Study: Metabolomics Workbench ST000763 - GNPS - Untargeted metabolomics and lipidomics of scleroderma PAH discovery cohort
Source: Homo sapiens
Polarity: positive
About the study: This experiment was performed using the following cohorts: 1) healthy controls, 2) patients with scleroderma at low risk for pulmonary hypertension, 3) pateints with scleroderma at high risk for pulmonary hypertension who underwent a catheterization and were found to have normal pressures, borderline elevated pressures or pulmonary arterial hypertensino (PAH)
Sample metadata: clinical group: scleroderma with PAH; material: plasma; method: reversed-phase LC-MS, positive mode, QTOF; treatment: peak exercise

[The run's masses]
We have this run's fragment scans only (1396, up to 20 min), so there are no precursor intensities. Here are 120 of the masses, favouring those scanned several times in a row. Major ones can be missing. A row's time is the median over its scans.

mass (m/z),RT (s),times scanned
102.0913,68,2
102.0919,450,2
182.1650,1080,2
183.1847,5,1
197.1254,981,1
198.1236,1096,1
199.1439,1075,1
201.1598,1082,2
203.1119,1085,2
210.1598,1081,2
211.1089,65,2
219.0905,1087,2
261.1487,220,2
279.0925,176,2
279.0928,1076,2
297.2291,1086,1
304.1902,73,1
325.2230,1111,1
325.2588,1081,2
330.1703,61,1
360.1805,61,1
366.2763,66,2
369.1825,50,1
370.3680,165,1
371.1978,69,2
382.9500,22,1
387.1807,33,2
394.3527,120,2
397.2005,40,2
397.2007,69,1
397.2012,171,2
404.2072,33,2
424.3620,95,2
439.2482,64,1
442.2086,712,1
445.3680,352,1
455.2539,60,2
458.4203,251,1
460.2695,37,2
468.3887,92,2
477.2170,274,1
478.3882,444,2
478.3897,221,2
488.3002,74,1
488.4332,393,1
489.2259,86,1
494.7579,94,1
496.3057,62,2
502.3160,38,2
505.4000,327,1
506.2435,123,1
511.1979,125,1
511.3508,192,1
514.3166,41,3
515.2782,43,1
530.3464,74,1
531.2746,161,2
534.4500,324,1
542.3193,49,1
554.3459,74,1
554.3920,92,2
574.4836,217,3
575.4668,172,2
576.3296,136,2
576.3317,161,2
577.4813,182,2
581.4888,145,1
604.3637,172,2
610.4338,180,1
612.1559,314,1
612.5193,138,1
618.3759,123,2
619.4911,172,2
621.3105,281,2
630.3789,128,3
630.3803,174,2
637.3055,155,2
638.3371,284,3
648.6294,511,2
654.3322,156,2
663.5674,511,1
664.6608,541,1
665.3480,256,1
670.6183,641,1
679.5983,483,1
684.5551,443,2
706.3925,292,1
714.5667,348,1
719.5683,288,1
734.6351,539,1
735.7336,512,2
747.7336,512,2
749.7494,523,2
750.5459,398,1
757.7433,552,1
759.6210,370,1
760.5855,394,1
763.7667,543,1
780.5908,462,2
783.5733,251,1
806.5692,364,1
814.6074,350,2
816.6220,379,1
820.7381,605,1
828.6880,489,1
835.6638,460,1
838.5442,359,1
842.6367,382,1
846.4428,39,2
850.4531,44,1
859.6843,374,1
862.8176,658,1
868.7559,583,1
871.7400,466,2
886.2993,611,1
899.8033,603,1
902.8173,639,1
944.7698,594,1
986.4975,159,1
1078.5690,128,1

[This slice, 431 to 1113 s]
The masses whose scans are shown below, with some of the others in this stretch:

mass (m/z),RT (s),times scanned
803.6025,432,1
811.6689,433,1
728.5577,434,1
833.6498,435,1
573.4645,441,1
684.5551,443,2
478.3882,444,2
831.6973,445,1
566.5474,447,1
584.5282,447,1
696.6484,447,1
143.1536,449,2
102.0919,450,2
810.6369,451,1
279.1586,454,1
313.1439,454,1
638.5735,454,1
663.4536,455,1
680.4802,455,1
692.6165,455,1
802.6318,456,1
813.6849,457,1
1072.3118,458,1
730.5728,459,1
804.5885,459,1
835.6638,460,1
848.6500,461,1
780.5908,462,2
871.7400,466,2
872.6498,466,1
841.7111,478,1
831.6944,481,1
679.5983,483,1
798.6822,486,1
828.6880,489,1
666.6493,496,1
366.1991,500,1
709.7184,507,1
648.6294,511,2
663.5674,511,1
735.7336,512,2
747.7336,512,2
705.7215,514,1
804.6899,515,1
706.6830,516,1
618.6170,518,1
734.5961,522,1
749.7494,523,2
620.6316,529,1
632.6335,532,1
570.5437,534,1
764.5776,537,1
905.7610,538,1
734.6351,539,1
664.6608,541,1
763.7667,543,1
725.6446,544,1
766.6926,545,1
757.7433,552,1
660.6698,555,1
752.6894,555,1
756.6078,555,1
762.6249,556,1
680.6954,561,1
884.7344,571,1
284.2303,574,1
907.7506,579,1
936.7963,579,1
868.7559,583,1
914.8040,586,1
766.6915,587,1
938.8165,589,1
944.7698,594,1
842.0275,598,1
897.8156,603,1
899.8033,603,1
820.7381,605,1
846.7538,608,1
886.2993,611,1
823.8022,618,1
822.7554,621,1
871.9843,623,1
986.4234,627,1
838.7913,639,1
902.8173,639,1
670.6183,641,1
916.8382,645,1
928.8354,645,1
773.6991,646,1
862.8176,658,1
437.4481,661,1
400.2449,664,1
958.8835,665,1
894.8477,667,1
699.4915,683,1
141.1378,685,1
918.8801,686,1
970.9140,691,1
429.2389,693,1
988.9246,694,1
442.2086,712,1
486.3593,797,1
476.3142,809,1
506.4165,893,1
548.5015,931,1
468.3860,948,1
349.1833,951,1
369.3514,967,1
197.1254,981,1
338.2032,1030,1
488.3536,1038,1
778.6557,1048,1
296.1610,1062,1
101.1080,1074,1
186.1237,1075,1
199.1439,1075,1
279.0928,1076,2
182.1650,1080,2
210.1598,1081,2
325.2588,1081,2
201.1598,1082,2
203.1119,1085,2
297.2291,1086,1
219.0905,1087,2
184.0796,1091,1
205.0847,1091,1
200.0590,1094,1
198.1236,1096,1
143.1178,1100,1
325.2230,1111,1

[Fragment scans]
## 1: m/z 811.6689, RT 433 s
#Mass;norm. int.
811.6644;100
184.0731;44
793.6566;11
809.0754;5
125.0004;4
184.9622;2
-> [M+H]+ of SM 42:3;O2, C47H91N2O6P (rule-based lipid annotation).
Assigned peaks: 125.0004: C2H6O4P+ | 184.0731: C5H15NO4P+ | 793.6566: C47H90N2O5P+ (H2O lost) | 811.6644: C47H92N2O6P+ precursor

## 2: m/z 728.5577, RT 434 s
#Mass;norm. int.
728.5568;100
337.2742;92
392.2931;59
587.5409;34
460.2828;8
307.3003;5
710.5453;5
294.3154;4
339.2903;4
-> A weak lead: PE O-36:3, C41H78NO7P, [M+H]+.
Assigned peaks: 294.3154: C20H40N+ | 307.3003: C21H39O+ | 337.2742: C21H37O3+ | 339.2903: C21H39O3+ | 460.2828: C23H43NO6P+ | 587.5409: C39H71O3+ | 710.5453: C41H77NO6P+ (H2O lost) | 728.5568: C41H79NO7P+ precursor

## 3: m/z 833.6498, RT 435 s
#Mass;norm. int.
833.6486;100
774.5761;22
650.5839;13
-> Elutes with scan 1, and together they fit one molecule, C47H91N2O6P, as [M+H]+ there and [M+Na]+ here. Likely the lipid SM 42:3;O2 (C47H91N2O6P, [M+Na]+).
Assigned peaks: 774.5761: C44H82NNaO6P+ (C3H9N lost) | 833.6486: C47H91N2NaO6P+ precursor

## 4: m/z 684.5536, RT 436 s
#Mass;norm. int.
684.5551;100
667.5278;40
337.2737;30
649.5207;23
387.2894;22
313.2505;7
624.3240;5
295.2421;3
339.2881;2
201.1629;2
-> Fragments are those of a diacylglycerol. Mass fits DG 18:2_22:5, C43H70O5, as [M+NH4]+.
Assigned peaks: 201.1629: C15H21+ | 295.2421: C22H31+ | 337.2737: C21H37O3+ | 339.2881: C21H39O3+ | 387.2894: C25H39O3+ | 649.5207: C43H69O4+ (H2O + NH3 lost) | 667.5278: C43H71O5+ (NH3 lost) | 684.5551: C43H74NO5+ precursor

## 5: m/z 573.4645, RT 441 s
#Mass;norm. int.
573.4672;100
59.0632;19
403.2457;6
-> Composition C35H66KO3+; not identified further. This ion alone may not settle the call.

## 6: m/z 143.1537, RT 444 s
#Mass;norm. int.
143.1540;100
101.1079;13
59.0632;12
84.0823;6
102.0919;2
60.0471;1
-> Ion C8H19N2+, likely [M+H]+ of C8H18N2; structure open.

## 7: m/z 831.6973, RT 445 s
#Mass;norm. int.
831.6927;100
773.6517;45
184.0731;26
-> Ion formula probably C47H96N2O7P+. This ion alone may not settle the call.
Assigned peaks: 184.0731: C5H15NO4P+ | 773.6517: C44H90N2O6P+ (C3H6O lost) | 831.6927: C47H96N2O7P+ precursor

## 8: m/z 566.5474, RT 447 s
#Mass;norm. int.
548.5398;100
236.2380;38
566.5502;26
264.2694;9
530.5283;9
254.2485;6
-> A weak lead: Cer 36:1;O2, C36H71NO3, [M+H]+.
Assigned peaks: 236.2380: C16H30N+ | 254.2485: C16H32NO+ | 264.2694: C18H34N+ | 530.5283: C36H68NO+ (2 H2O lost) | 548.5398: C36H70NO2+ (H2O lost) | 566.5502: C36H72NO3+ precursor

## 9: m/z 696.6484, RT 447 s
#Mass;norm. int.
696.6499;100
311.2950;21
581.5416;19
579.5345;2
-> Tentatively 2-hydroxyethyl-methyl-bis(2-octadecanoyloxyethyl)azanium, CCCCCCCCCCCCCCCCCC(=O)OCC[N+](C)(CCO)CCOC(=O)CCCCCCCCCCCCCCCCC or a related isomer (C43H86NO5, [M]+).
Assigned peaks: 311.2950: C20H39O2+ | 579.5345: C37H71O4+ | 696.6499: C43H86NO5+ precursor
Ranked candidates: 2-hydroxyethyl-methyl-bis(2-octadecanoyloxyethyl)azanium, CCCCCCCCCCCCCCCCCC(=O)OCC[N+](C)(CCO)CCOC(=O)CCCCCCCCCCCCCCCCC as [M]+ (41%) | CCCCCCCCCCCCCCCCCC(=O)OCCN(CCCO)CCOC(=O)CCCCCCCCCCCCCCCCC as [M+H]+ (7%) | not listed (52%)

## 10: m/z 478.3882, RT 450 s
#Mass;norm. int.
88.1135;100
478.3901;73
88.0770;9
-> Ion formula probably C29H52NO4+. This scan alone may not settle the call.

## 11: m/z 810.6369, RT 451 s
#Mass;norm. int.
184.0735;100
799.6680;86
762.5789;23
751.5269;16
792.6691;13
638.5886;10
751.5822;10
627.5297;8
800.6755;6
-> Ion formula probably C47H89NO7P+. Class: Glycerophospholipids.
Assigned peaks: 184.0735: C5H15NO4P+ | 638.5886: C43H76NO2+ | 762.5789: C45H81NO6P+

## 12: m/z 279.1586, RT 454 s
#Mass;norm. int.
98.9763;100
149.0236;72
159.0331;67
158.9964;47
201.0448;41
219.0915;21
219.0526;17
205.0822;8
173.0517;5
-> Reads as calcium adduct ion (CaC10H27N2O4+).

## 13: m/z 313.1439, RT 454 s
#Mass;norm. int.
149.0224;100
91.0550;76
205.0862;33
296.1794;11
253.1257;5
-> Likely Benzyl butyl phthalate, CCCCOC(=O)c1ccccc1C(=O)OCc1ccccc1 or a close isomer (C19H20O4, [M+H]+). Class: Benzene and substituted derivatives.
Assigned peaks: 91.0550: C7H7+ | 149.0224: C8H5O3+ | 205.0862: C12H13O3+
Ranked candidates for C19H20O4 [M+H]+: Benzyl butyl phthalate, CCCCOC(=O)c1ccccc1C(=O)OCc1ccccc1 (44%) | not listed (56%)

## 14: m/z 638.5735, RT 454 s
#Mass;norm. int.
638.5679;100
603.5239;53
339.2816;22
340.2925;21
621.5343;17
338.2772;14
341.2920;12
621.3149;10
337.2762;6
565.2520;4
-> Composition C39H76NO5+; not identified further.

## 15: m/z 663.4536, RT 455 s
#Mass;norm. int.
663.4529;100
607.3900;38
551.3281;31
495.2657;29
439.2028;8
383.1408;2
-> C42H63O4P, seen as [M+H]+. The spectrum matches Tris(2,4-di-tert-butylphenyl)phosphate, CC(C)(C)c1ccc(OP(=O)(Oc2ccc(C(C)(C)C)cc2C(C)(C)C)Oc2ccc(C(C)(C)C)cc2C(C)(C)C)c(C(C)(C)C)c1 (MSI level 2).
Assigned peaks: 383.1408: C22H24O4P+ | 439.2028: C26H32O4P+ | 495.2657: C30H40O4P+ | 551.3281: C34H48O4P+ | 607.3900: C38H56O4P+ (C4H8 lost) | 663.4529: C42H64O4P+ precursor

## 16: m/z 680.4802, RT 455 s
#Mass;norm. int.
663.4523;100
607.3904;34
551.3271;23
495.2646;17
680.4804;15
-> Appears at about the same time as scan 15, and together they fit one molecule, C42H63O4P, as [M+H]+ there and [M+NH4]+ here. Likely Tris(2,4-di-tert-butylphenyl)phosphate, CC(C)(C)c1ccc(OP(=O)(Oc2ccc(C(C)(C)C)cc2C(C)(C)C)Oc2ccc(C(C)(C)C)cc2C(C)(C)C)c(C(C)(C)C)c1 (C42H63O4P, [M+NH4]+).
Assigned peaks: 495.2646: C30H40O4P+ | 551.3271: C34H48O4P+ | 607.3904: C38H56O4P+ (C4H11N lost) | 663.4523: C42H64O4P+ (NH3 lost) | 680.4804: C42H67NO4P+ precursor
Ranked candidates for C42H63O4P [M+NH4]+: Tris(2,4-di-tert-butylphenyl)phosphate, CC(C)(C)c1ccc(OP(=O)(Oc2ccc(C(C)(C)C)cc2C(C)(C)C)Oc2ccc(C(C)(C)C)cc2C(C)(C)C)c(C(C)(C)C)c1 (73%) | tris(3,5-ditert-butylphenyl) phosphate, CC(C)(C)c1cc(OP(=O)(Oc2cc(C(C)(C)C)cc(C(C)(C)C)c2)Oc2cc(C(C)(C)C)cc(C(C)(C)C)c2)cc(C(C)(C)C)c1 (4%) | not listed (23%)

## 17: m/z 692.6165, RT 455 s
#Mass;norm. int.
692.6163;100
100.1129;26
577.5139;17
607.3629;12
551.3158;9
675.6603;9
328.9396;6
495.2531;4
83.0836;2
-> Composition C43H82NO5+; not identified further. This scan alone may not settle the call.

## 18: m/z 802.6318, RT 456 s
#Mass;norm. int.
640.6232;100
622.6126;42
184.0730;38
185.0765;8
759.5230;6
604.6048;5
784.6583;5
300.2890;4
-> Ion C45H89NO8P+, likely [M+H]+ of C45H88NO8P; structure open.
Assigned peaks: 184.0730: C5H15NO4P+ | 300.2890: C18H38NO2+ | 604.6048: C40H78NO2+ | 622.6126: C40H80NO3+ | 640.6232: C40H82NO4+

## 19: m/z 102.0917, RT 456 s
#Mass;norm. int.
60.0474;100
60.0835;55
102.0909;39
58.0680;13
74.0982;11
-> Ion formula probably C5H12NO+.

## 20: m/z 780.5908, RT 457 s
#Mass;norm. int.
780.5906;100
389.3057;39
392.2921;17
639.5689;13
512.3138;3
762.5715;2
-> A weak lead: PE O-40:5, C45H82NO7P, [M+H]+.
Assigned peaks: 389.3057: C25H41O3+ | 392.2921: C20H43NO4P+ | 512.3138: C27H47NO6P+ | 639.5689: C43H75O3+ | 780.5906: C45H83NO7P+ precursor

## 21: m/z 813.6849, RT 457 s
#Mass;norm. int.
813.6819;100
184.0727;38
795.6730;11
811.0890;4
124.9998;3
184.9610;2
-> SM 42:2;O2, C47H93N2O6P, [M+H]+; sphingomyelin by its class-specific fragments.
Assigned peaks: 124.9998: C2H6O4P+ | 184.0727: C5H15NO4P+ | 795.6730: C47H92N2O5P+ (H2O lost) | 813.6819: C47H94N2O6P+ precursor

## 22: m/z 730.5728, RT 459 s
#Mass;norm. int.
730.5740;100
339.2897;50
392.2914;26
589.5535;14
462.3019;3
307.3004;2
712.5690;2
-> A weak lead: PE O-36:2, C41H80NO7P, [M+H]+.
Assigned peaks: 307.3004: C21H39O+ | 339.2897: C21H39O3+ | 392.2914: C20H43NO4P+ | 589.5535: C39H73O3+ | 730.5740: C41H81NO7P+ precursor

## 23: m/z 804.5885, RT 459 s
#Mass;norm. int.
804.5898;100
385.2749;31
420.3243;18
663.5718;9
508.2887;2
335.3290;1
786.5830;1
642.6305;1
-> Likely the lipid PE O-42:7 (C47H82NO7P, [M+H]+).
Assigned peaks: 335.3290: C23H43O+ | 385.2749: C25H37O3+ | 663.5718: C45H75O3+ | 786.5830: C47H81NO6P+ (H2O lost) | 804.5898: C47H83NO7P+ precursor

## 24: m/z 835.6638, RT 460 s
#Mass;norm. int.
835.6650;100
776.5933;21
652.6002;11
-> Elutes with scan 21, and together they fit one molecule, C47H93N2O6P, as [M+H]+ there and [M+Na]+ here. [M+Na]+ of SM 42:2;O2, C47H93N2O6P.
Assigned peaks: 776.5933: C44H84NNaO6P+ (C3H9N lost) | 835.6650: C47H93N2NaO6P+ precursor

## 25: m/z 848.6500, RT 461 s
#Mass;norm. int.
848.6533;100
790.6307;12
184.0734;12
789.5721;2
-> Ion formula probably C50H91NO7P+.

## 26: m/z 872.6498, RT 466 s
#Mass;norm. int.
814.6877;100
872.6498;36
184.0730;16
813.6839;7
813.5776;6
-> Ion formula probably C50H92NNaO7P+. Some main peaks are unassigned, so the spectrum may be mixed.

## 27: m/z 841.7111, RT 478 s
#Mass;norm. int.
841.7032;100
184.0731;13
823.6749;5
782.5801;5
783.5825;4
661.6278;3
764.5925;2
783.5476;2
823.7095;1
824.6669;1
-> Fragments are those of a sphingomyelin. Mass fits SM 44:2;O2, C49H97N2O6P, as [M+H]+. Only the total of carbons and double bonds is known.
Assigned peaks: 184.0731: C5H15NO4P+ | 823.7095: C49H96N2O5P+ (H2O lost)

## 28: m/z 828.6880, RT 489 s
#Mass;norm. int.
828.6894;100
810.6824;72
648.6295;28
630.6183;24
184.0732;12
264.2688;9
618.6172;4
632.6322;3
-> Ion C48H94NO9+, likely [M+H]+ of C48H93NO9; structure open. Class: Sphingolipids.
Assigned peaks: 264.2688: C18H34N+ | 618.6172: C41H80NO2+ | 630.6183: C42H80NO2+ | 632.6322: C42H82NO2+ | 648.6295: C42H82NO3+ | 810.6824: C48H92NO8+ (H2O lost) | 828.6894: C48H94NO9+ precursor

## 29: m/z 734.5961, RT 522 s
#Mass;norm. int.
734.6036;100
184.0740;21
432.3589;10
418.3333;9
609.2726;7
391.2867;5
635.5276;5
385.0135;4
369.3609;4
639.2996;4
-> Unknown.

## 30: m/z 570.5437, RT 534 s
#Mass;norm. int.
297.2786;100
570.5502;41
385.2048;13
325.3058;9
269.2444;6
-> Formula candidates: C35H72NO4+ 0.47.

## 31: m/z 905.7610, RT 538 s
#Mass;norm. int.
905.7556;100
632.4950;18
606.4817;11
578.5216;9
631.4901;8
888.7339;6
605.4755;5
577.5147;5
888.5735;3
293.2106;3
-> Ion formula probably C55H102NO8+. The selected precursor is its M+1 isotope peak.

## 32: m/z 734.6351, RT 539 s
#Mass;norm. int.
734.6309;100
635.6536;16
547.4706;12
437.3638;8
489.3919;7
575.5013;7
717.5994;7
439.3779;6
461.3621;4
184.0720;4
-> Composition C45H84NO6+; not identified further. Class: Glycerolipids.
Assigned peaks: 437.3638: C27H49O4+ | 439.3779: C27H51O4+ | 461.3621: C29H49O4+ | 489.3919: C31H53O4+ | 547.4706: C35H63O4+ | 575.5013: C37H67O4+ | 717.5994: C45H81O6+ (NH3 lost) | 734.6309: C45H84NO6+ precursor

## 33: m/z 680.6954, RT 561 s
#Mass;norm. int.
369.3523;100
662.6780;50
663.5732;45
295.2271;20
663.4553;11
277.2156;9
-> Ion C44H90NO3+, likely [M+H]+ of C44H89NO3; structure open.
Assigned peaks: 369.3523: C27H45+ | 662.6780: C44H88NO2+ (H2O lost)

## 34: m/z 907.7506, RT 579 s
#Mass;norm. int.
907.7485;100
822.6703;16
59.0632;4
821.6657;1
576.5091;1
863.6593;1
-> Composition C57H99N2O6+; not identified further. This ion alone may not settle the call.
Assigned peaks: 821.6657: C53H89O6+ (C4H10N2 lost) | 822.6703: C53H90O6+• | 907.7485: C57H99N2O6+ precursor

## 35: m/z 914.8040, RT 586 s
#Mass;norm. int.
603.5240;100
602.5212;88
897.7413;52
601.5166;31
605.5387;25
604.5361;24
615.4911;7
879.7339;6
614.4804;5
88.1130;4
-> Ion formula probably C58H106NO6+. The selected precursor is its M+2 isotope peak.

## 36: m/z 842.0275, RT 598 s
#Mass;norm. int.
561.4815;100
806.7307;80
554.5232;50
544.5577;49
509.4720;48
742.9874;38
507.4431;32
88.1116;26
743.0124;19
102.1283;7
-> Fragments with one fitting formula: 102.1283 C6H16N+, 88.1116 C5H14N+.

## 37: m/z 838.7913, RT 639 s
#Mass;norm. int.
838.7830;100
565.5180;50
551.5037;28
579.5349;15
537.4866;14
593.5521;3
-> Ion formula probably C52H104NO6+.
Assigned peaks: 537.4866: C34H65O4+ | 551.5037: C35H67O4+ | 565.5180: C36H69O4+ | 579.5349: C37H71O4+ | 593.5521: C38H73O4+ | 838.7830: C52H104NO6+ precursor

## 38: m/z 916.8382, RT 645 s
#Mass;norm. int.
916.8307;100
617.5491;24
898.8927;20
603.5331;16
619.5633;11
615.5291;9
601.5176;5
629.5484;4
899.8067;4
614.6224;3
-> Tentative: TG 55:3 (C58H106O6, [M+NH4]+). Class: triacylglycerol.
Assigned peaks: 601.5176: C39H69O4+ | 603.5331: C39H71O4+ | 617.5491: C40H73O4+ | 619.5633: C40H75O4+ | 629.5484: C41H73O4+ | 916.8307: C58H110NO6+ precursor

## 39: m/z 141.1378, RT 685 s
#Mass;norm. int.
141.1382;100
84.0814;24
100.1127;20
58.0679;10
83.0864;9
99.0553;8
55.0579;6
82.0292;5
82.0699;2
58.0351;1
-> Composition C8H17N2+; not identified further.
Assigned peaks: 83.0864: C6H11+ (C2H6N2 lost) | 84.0814: C5H10N+ (C3H7N lost) | 100.1127: C6H14N+ (C2H3N lost) | 141.1382: C8H17N2+ precursor

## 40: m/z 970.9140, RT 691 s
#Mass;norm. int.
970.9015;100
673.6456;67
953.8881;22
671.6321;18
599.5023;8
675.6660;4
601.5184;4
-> Ion formula probably C63H120NO5+. This ion alone may not settle the call.
Assigned peaks: 601.5184: C39H69O4+ | 671.6321: C45H83O3+ | 673.6456: C45H85O3+ | 675.6660: C45H87O3+ | 953.8881: C63H117O5+ (NH3 lost)

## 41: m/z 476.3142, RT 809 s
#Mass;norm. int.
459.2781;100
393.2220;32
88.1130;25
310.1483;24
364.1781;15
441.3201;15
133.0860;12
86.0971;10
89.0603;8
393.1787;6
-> Fragments with one fitting formula: 89.0603 C4H9O2+, 88.1130 C5H14N+, 86.0971 C5H12N+.

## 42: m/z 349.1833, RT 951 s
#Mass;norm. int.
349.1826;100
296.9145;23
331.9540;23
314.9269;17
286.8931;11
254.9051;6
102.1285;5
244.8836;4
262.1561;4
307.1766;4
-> Fragments with one fitting formula: 102.1285 C6H16N+.

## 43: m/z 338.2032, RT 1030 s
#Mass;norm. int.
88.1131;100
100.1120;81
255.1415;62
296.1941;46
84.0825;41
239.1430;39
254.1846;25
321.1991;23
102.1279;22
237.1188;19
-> Losses from the precursor: C2H2O to 296.1941. Fragments with one fitting formula: 102.1279 C6H16N+, 100.1120 C6H14N+, 88.1131 C5H14N+.

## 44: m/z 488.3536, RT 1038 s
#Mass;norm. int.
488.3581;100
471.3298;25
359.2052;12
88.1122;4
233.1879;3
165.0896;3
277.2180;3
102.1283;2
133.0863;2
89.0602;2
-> Fragments with one fitting formula: 133.0863 C6H13O3+, 102.1283 C6H16N+, 89.0602 C4H9O2+, 88.1122 C5H14N+.

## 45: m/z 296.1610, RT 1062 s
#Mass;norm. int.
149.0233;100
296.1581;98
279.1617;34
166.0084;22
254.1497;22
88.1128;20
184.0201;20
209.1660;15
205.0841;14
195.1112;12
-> Losses from the precursor: C2H2O to 254.1497. Fragments with one fitting formula: 88.1128 C5H14N+.

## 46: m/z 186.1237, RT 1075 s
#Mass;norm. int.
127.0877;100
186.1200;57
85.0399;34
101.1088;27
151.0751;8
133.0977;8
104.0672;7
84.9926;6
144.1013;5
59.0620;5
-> Fragments with one fitting formula: 127.0877 C6H11N2O+, 85.0399 C3H5N2O+. Formula candidates: C8H16N3O2+ 0.35.

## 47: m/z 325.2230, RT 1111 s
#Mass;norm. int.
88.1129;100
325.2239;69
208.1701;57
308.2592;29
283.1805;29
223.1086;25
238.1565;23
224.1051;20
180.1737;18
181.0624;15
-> Fragments with one fitting formula: 88.1129 C5H14N+. Formula candidates: C16H29N4O3+ 0.14.

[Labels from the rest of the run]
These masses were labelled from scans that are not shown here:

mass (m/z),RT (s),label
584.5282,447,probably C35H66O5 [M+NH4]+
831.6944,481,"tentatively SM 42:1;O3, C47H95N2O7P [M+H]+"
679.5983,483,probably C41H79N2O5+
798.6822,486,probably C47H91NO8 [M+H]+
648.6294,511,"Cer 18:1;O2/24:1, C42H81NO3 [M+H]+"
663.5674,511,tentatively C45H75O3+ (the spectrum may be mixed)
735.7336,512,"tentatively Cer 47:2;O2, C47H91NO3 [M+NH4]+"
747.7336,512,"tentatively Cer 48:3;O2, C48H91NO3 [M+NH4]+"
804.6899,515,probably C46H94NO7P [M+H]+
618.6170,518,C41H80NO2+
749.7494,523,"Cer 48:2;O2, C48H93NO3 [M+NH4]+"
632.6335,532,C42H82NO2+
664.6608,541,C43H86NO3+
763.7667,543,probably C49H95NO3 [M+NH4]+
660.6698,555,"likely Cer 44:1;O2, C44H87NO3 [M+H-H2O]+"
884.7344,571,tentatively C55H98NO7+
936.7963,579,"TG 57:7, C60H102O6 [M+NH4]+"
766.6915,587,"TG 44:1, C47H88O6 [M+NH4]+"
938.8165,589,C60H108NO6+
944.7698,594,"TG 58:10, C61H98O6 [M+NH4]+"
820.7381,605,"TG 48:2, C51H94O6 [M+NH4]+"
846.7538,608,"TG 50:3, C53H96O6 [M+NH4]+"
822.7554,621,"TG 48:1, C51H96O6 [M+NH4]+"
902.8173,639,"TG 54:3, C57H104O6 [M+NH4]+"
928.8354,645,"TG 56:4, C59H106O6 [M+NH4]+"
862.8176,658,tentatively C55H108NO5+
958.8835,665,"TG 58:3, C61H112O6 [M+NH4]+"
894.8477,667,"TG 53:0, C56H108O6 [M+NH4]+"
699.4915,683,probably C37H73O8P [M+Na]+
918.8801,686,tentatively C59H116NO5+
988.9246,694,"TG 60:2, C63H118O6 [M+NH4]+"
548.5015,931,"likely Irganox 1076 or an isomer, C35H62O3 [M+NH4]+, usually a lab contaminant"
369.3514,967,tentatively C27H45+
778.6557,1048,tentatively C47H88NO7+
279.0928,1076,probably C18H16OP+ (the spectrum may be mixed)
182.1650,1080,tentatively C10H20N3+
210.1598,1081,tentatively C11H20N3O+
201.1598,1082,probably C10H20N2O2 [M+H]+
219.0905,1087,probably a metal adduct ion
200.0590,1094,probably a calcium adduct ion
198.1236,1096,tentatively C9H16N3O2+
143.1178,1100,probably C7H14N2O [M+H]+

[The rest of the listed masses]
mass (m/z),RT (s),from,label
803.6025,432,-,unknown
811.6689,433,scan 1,"SM 42:3;O2, C47H91N2O6P [M+H]+"
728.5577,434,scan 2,"tentatively PE O-36:3, C41H78NO7P [M+H]+"
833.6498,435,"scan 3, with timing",probably [M+Na]+ of the molecule that gives 811.6689 (SM 42:3;O2)
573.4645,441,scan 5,probably C35H66KO3+
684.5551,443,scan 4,"DG 18:2_22:5, C43H70O5 [M+NH4]+"
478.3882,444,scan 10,tentatively C29H52NO4+
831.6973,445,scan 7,tentatively C47H96N2O7P+
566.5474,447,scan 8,"tentatively Cer 36:1;O2, C36H71NO3 [M+H]+"
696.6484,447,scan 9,"tentatively 2-hydroxyethyl-methyl-bis(2-octadecanoyloxyethyl)azanium or an isomer, C43H86NO5 [M]+, usually a lab contaminant"
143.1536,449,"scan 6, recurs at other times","probably C8H18N2 [M+H]+ (perhaps background, or a peak's tail)"
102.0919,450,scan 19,tentatively C5H12NO+
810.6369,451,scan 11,tentatively C47H89NO7P+
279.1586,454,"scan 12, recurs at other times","probably a calcium adduct ion (perhaps background, or a peak's tail)"
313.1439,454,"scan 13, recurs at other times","likely Benzyl butyl phthalate or an isomer, C19H20O4 [M+H]+, usually a lab contaminant (perhaps background, or a peak's tail)"
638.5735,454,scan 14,probably C39H76NO5+
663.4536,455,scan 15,"putatively Tris(2,4-di-tert-butylphenyl)phosphate, C42H63O4P [M+H]+, usually a lab contaminant"
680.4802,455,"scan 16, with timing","probably [M+NH4]+ of the molecule that gives 663.4536 (putatively Tris(2,4-di-tert-butylphenyl)phosphate), usually a lab contaminant"
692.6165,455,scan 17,probably C43H82NO5+
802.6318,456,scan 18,probably C45H88NO8P [M+H]+
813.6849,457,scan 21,"SM 42:2;O2, C47H93N2O6P [M+H]+"
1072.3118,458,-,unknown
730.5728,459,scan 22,"tentatively PE O-36:2, C41H80NO7P [M+H]+"
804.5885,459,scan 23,"likely PE O-42:7, C47H82NO7P [M+H]+"
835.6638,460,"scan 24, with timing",probably [M+Na]+ of the molecule that gives 813.6849 (SM 42:2;O2)
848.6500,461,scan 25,tentatively C50H91NO7P+
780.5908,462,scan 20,"tentatively PE O-40:5, C45H82NO7P [M+H]+"
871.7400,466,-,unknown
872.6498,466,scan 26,tentatively C50H92NNaO7P+ (the spectrum may be mixed)
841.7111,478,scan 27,"SM 44:2;O2, C49H97N2O6P [M+H]+"
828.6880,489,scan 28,probably C48H93NO9 [M+H]+
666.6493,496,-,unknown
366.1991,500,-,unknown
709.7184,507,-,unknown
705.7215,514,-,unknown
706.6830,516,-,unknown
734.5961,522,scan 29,unknown
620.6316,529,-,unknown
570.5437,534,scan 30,unknown
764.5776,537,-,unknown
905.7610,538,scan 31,perhaps an isotope peak of C55H102NO8+
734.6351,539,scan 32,C45H84NO6+
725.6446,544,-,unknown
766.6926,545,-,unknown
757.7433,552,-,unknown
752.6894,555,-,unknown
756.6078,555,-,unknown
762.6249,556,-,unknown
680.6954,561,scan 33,probably C44H89NO3 [M+H]+
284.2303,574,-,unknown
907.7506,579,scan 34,probably C57H99N2O6+
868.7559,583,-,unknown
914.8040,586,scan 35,perhaps an isotope peak of C58H106NO6+
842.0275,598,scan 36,unknown
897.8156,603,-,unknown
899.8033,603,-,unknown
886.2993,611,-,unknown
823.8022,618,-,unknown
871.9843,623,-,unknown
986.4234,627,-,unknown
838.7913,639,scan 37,tentatively C52H104NO6+
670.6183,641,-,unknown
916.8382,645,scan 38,"tentatively TG 55:3 or an isomer, C58H106O6 [M+NH4]+"
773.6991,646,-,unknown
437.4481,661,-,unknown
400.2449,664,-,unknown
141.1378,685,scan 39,C8H17N2+
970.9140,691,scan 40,tentatively C63H120NO5+
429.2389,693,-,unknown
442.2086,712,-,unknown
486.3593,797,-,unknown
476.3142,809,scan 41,unknown
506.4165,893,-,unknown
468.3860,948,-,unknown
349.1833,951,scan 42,unknown
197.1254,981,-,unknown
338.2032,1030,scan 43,unknown
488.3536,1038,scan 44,unknown
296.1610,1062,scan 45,unknown
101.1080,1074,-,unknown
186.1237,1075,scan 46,unknown
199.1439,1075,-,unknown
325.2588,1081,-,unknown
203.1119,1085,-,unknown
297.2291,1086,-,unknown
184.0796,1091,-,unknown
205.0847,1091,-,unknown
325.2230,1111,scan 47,unknown

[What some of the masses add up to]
- At 433 s, 2 masses probably come from one molecule, SM 42:3;O2 (C47H91N2O6P): 811.6689 [M+H]+ and 833.6498 [M+Na]+.
- At 455 s, 2 masses probably come from one molecule, putatively Tris(2,4-di-tert-butylphenyl)phosphate (C42H63O4P), usually a lab contaminant: 663.4536 [M+H]+ and 680.4802 [M+NH4]+.
- At 457 s, 2 masses probably come from one molecule, SM 42:2;O2 (C47H93N2O6P): 813.6849 [M+H]+ and 835.6638 [M+Na]+.